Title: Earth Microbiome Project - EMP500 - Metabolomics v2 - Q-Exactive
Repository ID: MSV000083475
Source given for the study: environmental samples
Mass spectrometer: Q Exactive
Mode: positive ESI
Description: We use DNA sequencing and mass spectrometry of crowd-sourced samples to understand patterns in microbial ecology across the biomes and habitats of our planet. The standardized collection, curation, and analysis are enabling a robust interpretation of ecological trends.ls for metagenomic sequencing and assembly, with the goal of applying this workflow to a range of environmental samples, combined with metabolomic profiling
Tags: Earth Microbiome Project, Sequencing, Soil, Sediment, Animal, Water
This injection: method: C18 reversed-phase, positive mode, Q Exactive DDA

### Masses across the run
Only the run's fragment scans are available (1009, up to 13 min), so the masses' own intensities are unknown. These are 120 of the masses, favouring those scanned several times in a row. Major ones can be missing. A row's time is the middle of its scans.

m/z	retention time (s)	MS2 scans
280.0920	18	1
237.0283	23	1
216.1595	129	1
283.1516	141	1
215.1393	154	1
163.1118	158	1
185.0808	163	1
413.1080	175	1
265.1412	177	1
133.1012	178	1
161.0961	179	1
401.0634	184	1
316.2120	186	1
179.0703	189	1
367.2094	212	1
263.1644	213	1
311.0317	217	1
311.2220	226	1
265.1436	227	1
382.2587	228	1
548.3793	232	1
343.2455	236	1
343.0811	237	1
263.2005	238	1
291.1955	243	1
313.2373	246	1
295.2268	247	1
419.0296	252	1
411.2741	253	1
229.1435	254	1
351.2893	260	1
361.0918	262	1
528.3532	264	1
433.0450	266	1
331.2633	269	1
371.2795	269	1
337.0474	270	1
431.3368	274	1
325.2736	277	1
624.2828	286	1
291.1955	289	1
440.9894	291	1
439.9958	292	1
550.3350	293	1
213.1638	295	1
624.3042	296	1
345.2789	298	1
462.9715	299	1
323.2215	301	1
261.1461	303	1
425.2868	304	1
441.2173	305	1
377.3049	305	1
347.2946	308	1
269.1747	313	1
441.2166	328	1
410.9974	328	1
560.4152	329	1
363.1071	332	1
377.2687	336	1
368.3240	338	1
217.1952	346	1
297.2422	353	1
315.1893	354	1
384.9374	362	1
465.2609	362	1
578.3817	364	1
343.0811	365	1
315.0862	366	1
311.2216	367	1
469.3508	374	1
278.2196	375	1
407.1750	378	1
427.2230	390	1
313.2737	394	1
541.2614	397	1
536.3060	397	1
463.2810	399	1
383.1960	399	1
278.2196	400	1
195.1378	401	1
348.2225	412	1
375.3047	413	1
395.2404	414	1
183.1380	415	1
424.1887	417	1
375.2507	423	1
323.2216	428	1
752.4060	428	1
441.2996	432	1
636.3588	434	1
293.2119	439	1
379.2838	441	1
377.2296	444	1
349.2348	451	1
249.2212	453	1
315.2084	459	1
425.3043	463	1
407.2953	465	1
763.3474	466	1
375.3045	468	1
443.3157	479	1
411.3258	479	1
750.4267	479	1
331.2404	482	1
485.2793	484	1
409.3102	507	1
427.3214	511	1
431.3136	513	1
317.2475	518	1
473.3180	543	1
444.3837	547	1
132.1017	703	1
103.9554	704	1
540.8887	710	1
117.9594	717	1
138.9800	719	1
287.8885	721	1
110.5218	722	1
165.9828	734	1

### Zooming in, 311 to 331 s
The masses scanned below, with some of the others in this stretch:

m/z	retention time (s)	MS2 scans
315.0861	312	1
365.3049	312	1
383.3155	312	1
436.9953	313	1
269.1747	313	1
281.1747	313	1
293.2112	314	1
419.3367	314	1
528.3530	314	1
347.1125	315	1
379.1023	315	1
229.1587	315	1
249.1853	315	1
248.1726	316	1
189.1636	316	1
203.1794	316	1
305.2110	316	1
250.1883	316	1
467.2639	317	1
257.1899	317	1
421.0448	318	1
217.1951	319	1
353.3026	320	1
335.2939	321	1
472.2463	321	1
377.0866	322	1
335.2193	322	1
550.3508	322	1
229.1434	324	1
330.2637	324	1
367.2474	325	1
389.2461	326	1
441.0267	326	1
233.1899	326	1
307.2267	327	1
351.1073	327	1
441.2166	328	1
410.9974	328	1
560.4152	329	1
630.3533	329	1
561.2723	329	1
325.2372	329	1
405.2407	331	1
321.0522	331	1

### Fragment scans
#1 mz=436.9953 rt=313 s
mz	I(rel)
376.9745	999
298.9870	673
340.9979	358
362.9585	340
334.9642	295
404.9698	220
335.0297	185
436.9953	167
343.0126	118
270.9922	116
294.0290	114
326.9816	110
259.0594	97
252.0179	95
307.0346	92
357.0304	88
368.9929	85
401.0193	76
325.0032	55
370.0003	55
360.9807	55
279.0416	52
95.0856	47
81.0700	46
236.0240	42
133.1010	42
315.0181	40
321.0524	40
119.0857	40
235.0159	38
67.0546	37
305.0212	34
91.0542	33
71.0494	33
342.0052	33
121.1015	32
Mass differences fit CH4O to 404.9698, C2H4O2 to 376.9745.

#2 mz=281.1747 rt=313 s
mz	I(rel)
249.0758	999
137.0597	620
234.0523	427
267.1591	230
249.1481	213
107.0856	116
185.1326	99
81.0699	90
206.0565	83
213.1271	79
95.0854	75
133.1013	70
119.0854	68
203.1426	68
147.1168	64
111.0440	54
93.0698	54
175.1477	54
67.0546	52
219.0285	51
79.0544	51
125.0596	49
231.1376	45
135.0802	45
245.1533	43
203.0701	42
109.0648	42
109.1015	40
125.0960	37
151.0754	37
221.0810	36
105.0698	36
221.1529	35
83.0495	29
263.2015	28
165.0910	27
Likely formula C16H24O4 ([M+H]+, ion C16H25O4+). Some main peaks are unassigned, so the spectrum may be mixed.

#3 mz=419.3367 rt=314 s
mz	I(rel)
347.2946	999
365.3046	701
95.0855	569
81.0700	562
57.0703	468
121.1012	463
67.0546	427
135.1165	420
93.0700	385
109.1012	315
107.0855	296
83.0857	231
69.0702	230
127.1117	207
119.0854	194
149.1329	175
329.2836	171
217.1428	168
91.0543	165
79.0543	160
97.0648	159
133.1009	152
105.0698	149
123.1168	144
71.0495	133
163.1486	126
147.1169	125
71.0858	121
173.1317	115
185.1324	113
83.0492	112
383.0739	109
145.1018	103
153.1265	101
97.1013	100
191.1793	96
Likely formula C23H46O6 ([M+H]+, ion C23H47O6+). Estimated probability 0.94. Class: Fatty Acyls.
Annotated peaks: 365.3046 C23H41O3+ (3 H2O lost); 347.2946 C23H39O2+; 329.2836 C23H37O+; 217.1428 C11H21O4+; 191.1793 C14H23+; 185.1324 C14H17+; 173.1317 C13H17+; 163.1486 C12H19+; 153.1265 C10H17O+; 149.1329 C11H17+; 127.1117 C8H15O+; 119.0854 C9H11+; 109.1012 C8H13+; 107.0855 C8H11+; 105.0698 C8H9+; 97.1013 C7H13+; 97.0648 C6H9O+; 95.0855 C7H11+; 93.0700 C7H9+; 91.0543 C7H7+; 83.0857 C6H11+; 83.0492 C5H7O+; 81.0700 C6H9+; 79.0543 C6H7+; 71.0858 C5H11+; 71.0495 C4H7O+; 69.0702 C5H9+; 67.0546 C5H7+; 57.0703 C4H9+
Possible structures for C23H46O6 [M+H]+ (probability): 0.11 9,10,12,13-tetrahydroxytricosanoic acid, CCCCCCCCCCC(O)C(O)CC(O)C(O)CCCCCCCC(=O)O; 0.07 CCCCCCCC(O)C(O)CCC(O)C(O)CCCCCCCCCC(=O)O (in silico); 0.82 not listed

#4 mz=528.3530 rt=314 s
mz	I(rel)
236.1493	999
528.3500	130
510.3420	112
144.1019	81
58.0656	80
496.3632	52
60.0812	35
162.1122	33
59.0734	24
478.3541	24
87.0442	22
Tentatively the lipid LDGTS 18:3;O2 (C28H49NO8, [M+H]+). Estimated probability 0.74.
Annotated peaks: 528.3500 C28H50NO8+ (precursor); 510.3420 C28H48NO7+ (H2O lost); 236.1493 C10H22NO5+; 144.1019 C7H14NO2+; 58.0656 C3H8N+

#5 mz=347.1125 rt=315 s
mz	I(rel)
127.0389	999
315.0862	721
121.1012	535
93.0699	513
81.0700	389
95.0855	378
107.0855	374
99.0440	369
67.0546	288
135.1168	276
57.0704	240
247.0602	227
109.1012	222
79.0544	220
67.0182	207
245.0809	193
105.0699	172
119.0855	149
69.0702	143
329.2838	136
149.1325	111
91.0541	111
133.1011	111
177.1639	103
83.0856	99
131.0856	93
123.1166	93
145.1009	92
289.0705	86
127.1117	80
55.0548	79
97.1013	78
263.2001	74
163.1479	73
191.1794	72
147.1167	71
Mass differences fit CH4O to 315.0862. Formula candidates: C18H19O7+ 0.89. The first would be C18H18O7 as [M+H]+. Assuming C18H19O7+: assigned ions: 315.0862 C17H15O6+, 289.0705 C15H13O6+, 247.0602 C13H11O5+, 245.0809 C14H13O4+, 127.0389 C6H7O3+, 119.0855 C9H11+, 109.1012 C8H13+, 107.0855 C8H11+, 105.0699 C8H9+, 99.0440 C5H7O2+, 97.1013 C7H13+, 95.0855 C7H11+, 93.0699 C7H9+, 91.0541 C7H7+, 83.0856 C6H11+, 81.0700 C6H9+, 79.0544 C6H7+, 69.0702 C5H9+, 67.0546 C5H7+, 67.0182 C4H3O+, 57.0704 C4H9+, 55.0548 C4H7+.

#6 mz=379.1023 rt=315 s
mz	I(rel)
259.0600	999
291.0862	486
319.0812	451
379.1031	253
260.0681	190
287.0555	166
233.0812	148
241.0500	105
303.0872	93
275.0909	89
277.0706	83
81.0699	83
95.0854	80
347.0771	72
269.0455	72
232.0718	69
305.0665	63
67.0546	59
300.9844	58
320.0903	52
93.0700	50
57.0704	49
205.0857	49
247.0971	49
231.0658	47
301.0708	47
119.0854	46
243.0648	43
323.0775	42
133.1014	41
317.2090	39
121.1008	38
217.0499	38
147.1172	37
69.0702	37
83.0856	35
Likely formula C18H18O9 ([M+H]+, ion C18H19O9+). Estimated probability 0.83.
Annotated peaks: 379.1031 C18H19O9+ (precursor); 347.0771 C17H15O8+ (CH4O lost); 319.0812 C16H15O7+ (C2H4O2 lost); 303.0872 C16H15O6+ (C2H4O3 lost); 301.0708 C16H13O6+ (C2H6O3 lost); 291.0862 C15H15O6+ (C3H4O3 lost); 287.0555 C15H11O6+ (C3H8O3 lost); 277.0706 C14H13O6+; 275.0909 C15H15O5+; 260.0681 C14H12O5+•; 259.0600 C14H11O5+; 247.0971 C14H15O4+; 243.0648 C14H11O4+; 241.0500 C14H9O4+; 233.0812 C13H13O4+; 231.0658 C13H11O4+; 205.0857 C12H13O3+; 119.0854 C9H11+; 95.0854 C7H11+; 93.0700 C7H9+; 81.0699 C6H9+; 67.0546 C5H7+; 57.0704 C4H9+

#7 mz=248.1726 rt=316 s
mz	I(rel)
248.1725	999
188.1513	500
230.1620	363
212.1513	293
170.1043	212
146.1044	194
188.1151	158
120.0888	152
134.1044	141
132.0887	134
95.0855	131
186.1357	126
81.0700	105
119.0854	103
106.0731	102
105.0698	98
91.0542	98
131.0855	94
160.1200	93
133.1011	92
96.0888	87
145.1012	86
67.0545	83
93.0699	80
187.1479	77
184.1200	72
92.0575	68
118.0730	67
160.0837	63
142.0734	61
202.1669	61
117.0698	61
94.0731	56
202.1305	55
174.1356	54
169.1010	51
Mass differences fit H2O to 230.1620, 2 H2O to 212.1513, CH2O2 to 202.1669, C2H4O2 to 188.1513. Fragments with one fitting formula: 95.0855 C7H11+, 93.0699 C7H9+, 81.0700 C6H9+, 67.0545 C5H7+.

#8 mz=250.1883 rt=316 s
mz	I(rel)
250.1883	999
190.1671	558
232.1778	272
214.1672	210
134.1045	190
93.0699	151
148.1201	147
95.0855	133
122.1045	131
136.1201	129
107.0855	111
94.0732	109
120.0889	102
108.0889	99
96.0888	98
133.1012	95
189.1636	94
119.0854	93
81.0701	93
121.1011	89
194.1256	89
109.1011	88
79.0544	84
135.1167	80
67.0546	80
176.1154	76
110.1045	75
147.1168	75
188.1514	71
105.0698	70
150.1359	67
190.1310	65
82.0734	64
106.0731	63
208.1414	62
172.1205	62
Ion formula C16H25O2+; adduct and structure open. The selected precursor is its M+1 isotope peak.

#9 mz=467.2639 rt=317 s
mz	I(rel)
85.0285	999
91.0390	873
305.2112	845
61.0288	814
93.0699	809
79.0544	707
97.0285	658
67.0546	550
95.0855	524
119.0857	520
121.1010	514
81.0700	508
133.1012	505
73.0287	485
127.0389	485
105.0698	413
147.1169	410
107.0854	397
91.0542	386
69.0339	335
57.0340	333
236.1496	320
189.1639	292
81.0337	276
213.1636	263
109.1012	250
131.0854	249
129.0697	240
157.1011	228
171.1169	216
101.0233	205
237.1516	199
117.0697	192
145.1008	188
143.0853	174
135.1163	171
Likely the lipid MGMG 16:4 (C25H40O9, [M+H-H2O]+). Estimated probability 0.77.
Annotated peaks: 305.2112 C19H29O3+; 213.1636 C16H21+; 189.1639 C14H21+; 171.1169 C13H15+; 157.1011 C12H13+; 143.0853 C11H11+; 129.0697 C10H9+; 127.0389 C6H7O3+; 119.0857 C9H11+; 117.0697 C9H9+; 109.1012 C8H13+; 107.0854 C8H11+; 105.0698 C8H9+; 101.0233 C4H5O3+; 97.0285 C5H5O2+; 95.0855 C7H11+; 93.0699 C7H9+; 91.0542 C7H7+; 91.0390 C3H7O3+; 85.0285 C4H5O2+; 81.0700 C6H9+; 81.0337 C5H5O+; 79.0544 C6H7+; 73.0287 C3H5O2+; 69.0339 C4H5O+; 67.0546 C5H7+; 61.0288 C2H5O2+; 57.0340 C3H5O+

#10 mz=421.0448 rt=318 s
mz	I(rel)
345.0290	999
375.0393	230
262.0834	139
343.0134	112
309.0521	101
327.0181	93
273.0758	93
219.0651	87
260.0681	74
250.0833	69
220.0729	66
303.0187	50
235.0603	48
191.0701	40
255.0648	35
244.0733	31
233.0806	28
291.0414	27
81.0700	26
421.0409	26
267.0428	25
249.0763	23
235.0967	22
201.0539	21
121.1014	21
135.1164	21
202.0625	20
Mass differences fit CH2O2 to 375.0393. Formula candidates: C17H19Cl2O8+ 0.67. The first would be C17H18Cl2O8 as [M+H]+. Assuming C17H19Cl2O8+: assigned ions: 375.0393 C16H17Cl2O6+, 345.0290 C15H15Cl2O5+, 343.0134 C15H13Cl2O5+, 327.0181 C15H13Cl2O4+, 309.0521 C15H14ClO5+, 303.0187 C13H13Cl2O4+, 273.0758 C15H13O5+, 235.0603 C12H11O5+, 219.0651 C12H11O4+, 191.0701 C11H11O3+.

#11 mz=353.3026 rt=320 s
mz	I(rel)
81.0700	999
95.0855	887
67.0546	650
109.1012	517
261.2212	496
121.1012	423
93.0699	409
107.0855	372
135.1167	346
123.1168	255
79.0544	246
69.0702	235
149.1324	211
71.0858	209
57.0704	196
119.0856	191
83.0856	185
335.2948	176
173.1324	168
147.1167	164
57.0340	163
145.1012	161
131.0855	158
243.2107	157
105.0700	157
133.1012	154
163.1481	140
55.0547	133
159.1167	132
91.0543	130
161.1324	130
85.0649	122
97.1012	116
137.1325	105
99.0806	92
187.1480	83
Fragments with one fitting formula: 149.1324 C11H17+, 137.1325 C10H17+, 119.0856 C9H11+, 109.1012 C8H13+, 107.0855 C8H11+, 105.0700 C8H9+, 99.0806 C6H11O+, 97.1012 C7H13+, 95.0855 C7H11+, 93.0699 C7H9+, 91.0543 C7H7+, 85.0649 C5H9O+, 83.0856 C6H11+, 81.0700 C6H9+, 79.0544 C6H7+, 71.0858 C5H11+, 69.0702 C5H9+, 67.0546 C5H7+. Formula candidates: C20H42NaO3+ 0.19.

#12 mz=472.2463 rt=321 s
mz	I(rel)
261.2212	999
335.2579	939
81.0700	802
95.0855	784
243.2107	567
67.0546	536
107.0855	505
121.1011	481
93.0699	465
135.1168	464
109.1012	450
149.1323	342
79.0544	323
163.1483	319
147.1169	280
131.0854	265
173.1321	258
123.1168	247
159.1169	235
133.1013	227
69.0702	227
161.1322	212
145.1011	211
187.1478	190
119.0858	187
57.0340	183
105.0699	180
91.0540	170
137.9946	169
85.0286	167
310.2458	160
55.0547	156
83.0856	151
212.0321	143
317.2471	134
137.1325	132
Formula candidates: C23H39NO7P+ 0.60. The first would be C23H38NO7P as [M+H]+. Assuming C23H39NO7P+: peaks explained: 335.2579 C21H35O3+, 317.2471 C21H33O2+, 261.2212 C18H29O+, 243.2107 C18H27+, 212.0321 C5H11NO6P+, 187.1478 C14H19+, 173.1321 C13H17+, 163.1483 C12H19+, 161.1322 C12H17+, 159.1169 C12H15+, 149.1323 C11H17+, 137.9946 C2H5NO4P+, 137.1325 C10H17+, 119.0858 C9H11+, 109.1012 C8H13+, 107.0855 C8H11+, 105.0699 C8H9+, 95.0855 C7H11+, 93.0699 C7H9+, 91.0540 C7H7+, 85.0286 C4H5O2+, 83.0856 C6H11+, 81.0700 C6H9+, 79.0544 C6H7+, 69.0702 C5H9+, 67.0546 C5H7+, 57.0340 C3H5O+, 55.0547 C4H7+.

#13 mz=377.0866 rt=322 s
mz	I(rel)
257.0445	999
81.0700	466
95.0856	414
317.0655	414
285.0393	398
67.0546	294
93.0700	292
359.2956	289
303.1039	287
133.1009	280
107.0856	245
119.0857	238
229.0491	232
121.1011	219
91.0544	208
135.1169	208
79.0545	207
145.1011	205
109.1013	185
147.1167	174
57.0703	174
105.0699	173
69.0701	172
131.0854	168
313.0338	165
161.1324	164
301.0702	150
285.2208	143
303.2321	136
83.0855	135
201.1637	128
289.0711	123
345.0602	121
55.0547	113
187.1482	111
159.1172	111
Ion formula C18H17O9+; adduct and structure open. Estimated probability 0.96.
Annotated peaks: 345.0602 C17H13O8+ (CH4O lost); 317.0655 C16H13O7+ (C2H4O2 lost); 313.0338 C16H9O7+; 301.0702 C16H13O6+ (C2H4O3 lost); 289.0711 C15H13O6+ (C3H4O3 lost); 285.0393 C15H9O6+ (C3H8O3 lost); 257.0445 C14H9O5+; 229.0491 C13H9O4+; 119.0857 C9H11+; 107.0856 C8H11+; 105.0699 C8H9+; 95.0856 C7H11+; 93.0700 C7H9+; 91.0544 C7H7+; 83.0855 C6H11+; 81.0700 C6H9+; 79.0545 C6H7+; 69.0701 C5H9+; 67.0546 C5H7+; 57.0703 C4H9+; 55.0547 C4H7+

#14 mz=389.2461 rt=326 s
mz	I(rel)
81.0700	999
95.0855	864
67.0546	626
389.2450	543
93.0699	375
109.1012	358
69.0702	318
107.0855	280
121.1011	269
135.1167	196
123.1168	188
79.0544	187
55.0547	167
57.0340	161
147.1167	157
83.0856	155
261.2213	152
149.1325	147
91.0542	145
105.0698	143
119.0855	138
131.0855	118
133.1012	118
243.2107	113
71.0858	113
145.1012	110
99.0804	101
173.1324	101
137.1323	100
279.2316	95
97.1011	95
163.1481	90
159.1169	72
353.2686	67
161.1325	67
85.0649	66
Formula C22H38O3 ([M+K]+), rings plus double bonds: 4. No structure assigned.
Annotated peaks: 389.2450 C22H38KO3+ (precursor); 279.2316 C18H31O2+; 261.2213 C18H29O+; 243.2107 C18H27+; 173.1324 C13H17+; 163.1481 C12H19+; 161.1325 C12H17+; 159.1169 C12H15+; 149.1325 C11H17+; 137.1323 C10H17+; 119.0855 C9H11+; 109.1012 C8H13+; 107.0855 C8H11+; 105.0698 C8H9+; 99.0804 C6H11O+; 97.1011 C7H13+; 95.0855 C7H11+; 93.0699 C7H9+; 91.0542 C7H7+; 85.0649 C5H9O+; 83.0856 C6H11+; 81.0700 C6H9+; 79.0544 C6H7+; 71.0858 C5H11+; 69.0702 C5H9+; 67.0546 C5H7+; 57.0340 C3H5O+; 55.0547 C4H7+

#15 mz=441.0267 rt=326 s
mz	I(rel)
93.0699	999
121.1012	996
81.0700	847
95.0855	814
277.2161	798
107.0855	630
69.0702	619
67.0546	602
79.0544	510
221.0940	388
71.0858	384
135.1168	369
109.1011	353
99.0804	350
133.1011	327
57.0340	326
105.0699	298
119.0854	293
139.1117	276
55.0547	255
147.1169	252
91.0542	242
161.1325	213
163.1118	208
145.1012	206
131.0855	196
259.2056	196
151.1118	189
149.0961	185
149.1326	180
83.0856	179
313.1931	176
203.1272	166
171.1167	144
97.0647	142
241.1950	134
Fragments with one fitting formula: 171.1167 C13H15+, 163.1118 C11H15O+, 161.1325 C12H17+, 151.1118 C10H15O+, 149.1326 C11H17+, 149.0961 C10H13O+, 139.1117 C9H15O+, 119.0854 C9H11+, 109.1011 C8H13+, 107.0855 C8H11+, 105.0699 C8H9+, 99.0804 C6H11O+, 97.0647 C6H9O+, 95.0855 C7H11+, 93.0699 C7H9+, 91.0542 C7H7+, 83.0856 C6H11+, 81.0700 C6H9+, 79.0544 C6H7+, 71.0858 C5H11+, 69.0702 C5H9+, 67.0546 C5H7+. Formula candidates: C21H18BrN2O2S+ 0.20; C15H19BrN2NaO7+ 0.10.

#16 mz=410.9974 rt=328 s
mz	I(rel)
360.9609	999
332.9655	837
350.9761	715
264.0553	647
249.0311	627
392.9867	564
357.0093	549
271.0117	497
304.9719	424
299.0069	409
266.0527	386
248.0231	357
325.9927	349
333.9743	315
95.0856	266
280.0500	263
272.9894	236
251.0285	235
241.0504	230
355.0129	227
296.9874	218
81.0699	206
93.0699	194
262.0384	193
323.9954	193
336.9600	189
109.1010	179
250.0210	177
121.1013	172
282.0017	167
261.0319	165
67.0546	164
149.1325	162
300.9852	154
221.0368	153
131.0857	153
Mass differences fit H2O to 392.9867, C2H4O2 to 350.9761. Fragments with one fitting formula: 149.1325 C11H17+, 109.1010 C8H13+, 95.0856 C7H11+, 93.0699 C7H9+, 81.0699 C6H9+, 67.0546 C5H7+.

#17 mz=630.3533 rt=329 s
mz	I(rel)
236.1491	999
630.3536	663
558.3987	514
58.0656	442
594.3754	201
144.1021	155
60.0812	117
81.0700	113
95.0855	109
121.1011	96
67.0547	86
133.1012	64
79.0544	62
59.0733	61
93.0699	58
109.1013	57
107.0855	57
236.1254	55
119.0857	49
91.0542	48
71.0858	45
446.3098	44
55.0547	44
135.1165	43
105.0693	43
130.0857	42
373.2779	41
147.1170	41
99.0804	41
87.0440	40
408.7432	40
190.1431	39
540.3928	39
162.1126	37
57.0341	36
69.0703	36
Mass differences fit HCl to 594.3754. Fragments with one fitting formula: 144.1021 C7H14NO2+, 109.1013 C8H13+, 107.0855 C8H11+, 95.0855 C7H11+, 93.0699 C7H9+, 81.0700 C6H9+, 79.0544 C6H7+, 60.0812 C3H10N+, 58.0656 C3H8N+.

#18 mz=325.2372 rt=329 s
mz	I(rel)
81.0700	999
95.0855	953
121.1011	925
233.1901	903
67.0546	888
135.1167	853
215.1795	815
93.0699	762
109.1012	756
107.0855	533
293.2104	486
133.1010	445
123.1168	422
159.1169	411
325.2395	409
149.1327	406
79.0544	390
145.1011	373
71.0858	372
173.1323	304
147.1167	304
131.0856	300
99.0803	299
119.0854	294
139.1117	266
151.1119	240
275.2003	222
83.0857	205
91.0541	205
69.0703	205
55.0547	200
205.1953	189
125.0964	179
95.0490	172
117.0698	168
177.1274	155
Level 3: related to MG 18:3, with -C2H4 (-28.0313 Da). Likely C19H32O4, observed as [M+H]+. Probably C2H4 fewer (chain two carbons shorter); the site is not known. The formula is firmer than the structure.
Annotated peaks: 325.2395 C19H33O4+ (precursor); 233.1901 C16H25O+ (C3H8O3 lost); 215.1795 C16H23+; 205.1953 C15H25+; 173.1323 C13H17+; 159.1169 C12H15+; 149.1327 C11H17+; 119.0854 C9H11+; 117.0698 C9H9+; 109.1012 C8H13+; 107.0855 C8H11+; 99.0803 C6H11O+; 95.0855 C7H11+; 93.0699 C7H9+; 91.0541 C7H7+; 83.0857 C6H11+; 81.0700 C6H9+; 79.0544 C6H7+; 69.0703 C5H9+; 67.0546 C5H7+; 55.0547 C4H7+

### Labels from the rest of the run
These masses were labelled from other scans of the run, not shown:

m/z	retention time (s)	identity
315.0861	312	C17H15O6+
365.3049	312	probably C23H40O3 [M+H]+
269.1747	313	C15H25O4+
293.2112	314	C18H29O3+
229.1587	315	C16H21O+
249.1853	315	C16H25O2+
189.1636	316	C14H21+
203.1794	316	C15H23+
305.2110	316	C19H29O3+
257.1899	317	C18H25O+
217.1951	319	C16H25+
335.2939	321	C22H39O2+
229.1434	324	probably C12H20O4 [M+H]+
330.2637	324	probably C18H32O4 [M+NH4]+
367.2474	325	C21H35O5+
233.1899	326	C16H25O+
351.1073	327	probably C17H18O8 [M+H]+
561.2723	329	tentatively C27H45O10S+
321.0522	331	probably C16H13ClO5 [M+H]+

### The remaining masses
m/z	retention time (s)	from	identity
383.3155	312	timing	probably [M+H-2H2O]+ of the molecule that gives 419.3367 (C23H46O6)
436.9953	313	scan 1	not assigned
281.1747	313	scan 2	probably C16H24O4 [M+H]+ (the spectrum may be mixed)
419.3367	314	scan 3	probably C23H46O6 [M+H]+
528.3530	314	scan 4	tentatively LDGTS 18:3;O2, C28H49NO8 [M+H]+
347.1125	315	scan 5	not assigned
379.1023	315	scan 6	probably C18H18O9 [M+H]+
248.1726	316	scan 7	not assigned
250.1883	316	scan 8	perhaps an isotope peak of C16H25O2+
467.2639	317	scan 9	likely MGMG 16:4, C25H40O9 [M+H-H2O]+
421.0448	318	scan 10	not assigned
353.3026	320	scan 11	not assigned
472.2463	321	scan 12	not assigned
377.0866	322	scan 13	C18H17O9+
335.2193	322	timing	probably [M+Na]+ of the molecule that gives 330.2637 (C18H32O4)
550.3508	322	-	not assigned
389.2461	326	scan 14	probably C22H38O3 [M+K]+
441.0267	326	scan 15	not assigned
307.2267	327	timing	probably [M+H-H2O]+ of the molecule that gives 325.2372 (C19H32O4)
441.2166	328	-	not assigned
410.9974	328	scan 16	not assigned
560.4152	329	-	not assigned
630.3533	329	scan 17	not assigned
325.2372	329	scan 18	probably C19H32O4 [M+H]+
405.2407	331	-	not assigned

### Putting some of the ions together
- At 314 s, 2 masses probably come from one molecule, C23H46O6: 419.3367 [M+H]+ and 383.3155 [M+H-2H2O]+.
- At 324 s, 2 masses probably come from one molecule, C18H32O4: 330.2637 [M+NH4]+ and 335.2193 [M+Na]+.
- At 329 s, 2 masses probably come from one molecule, C19H32O4: 325.2372 [M+H]+ and 307.2267 [M+H-H2O]+.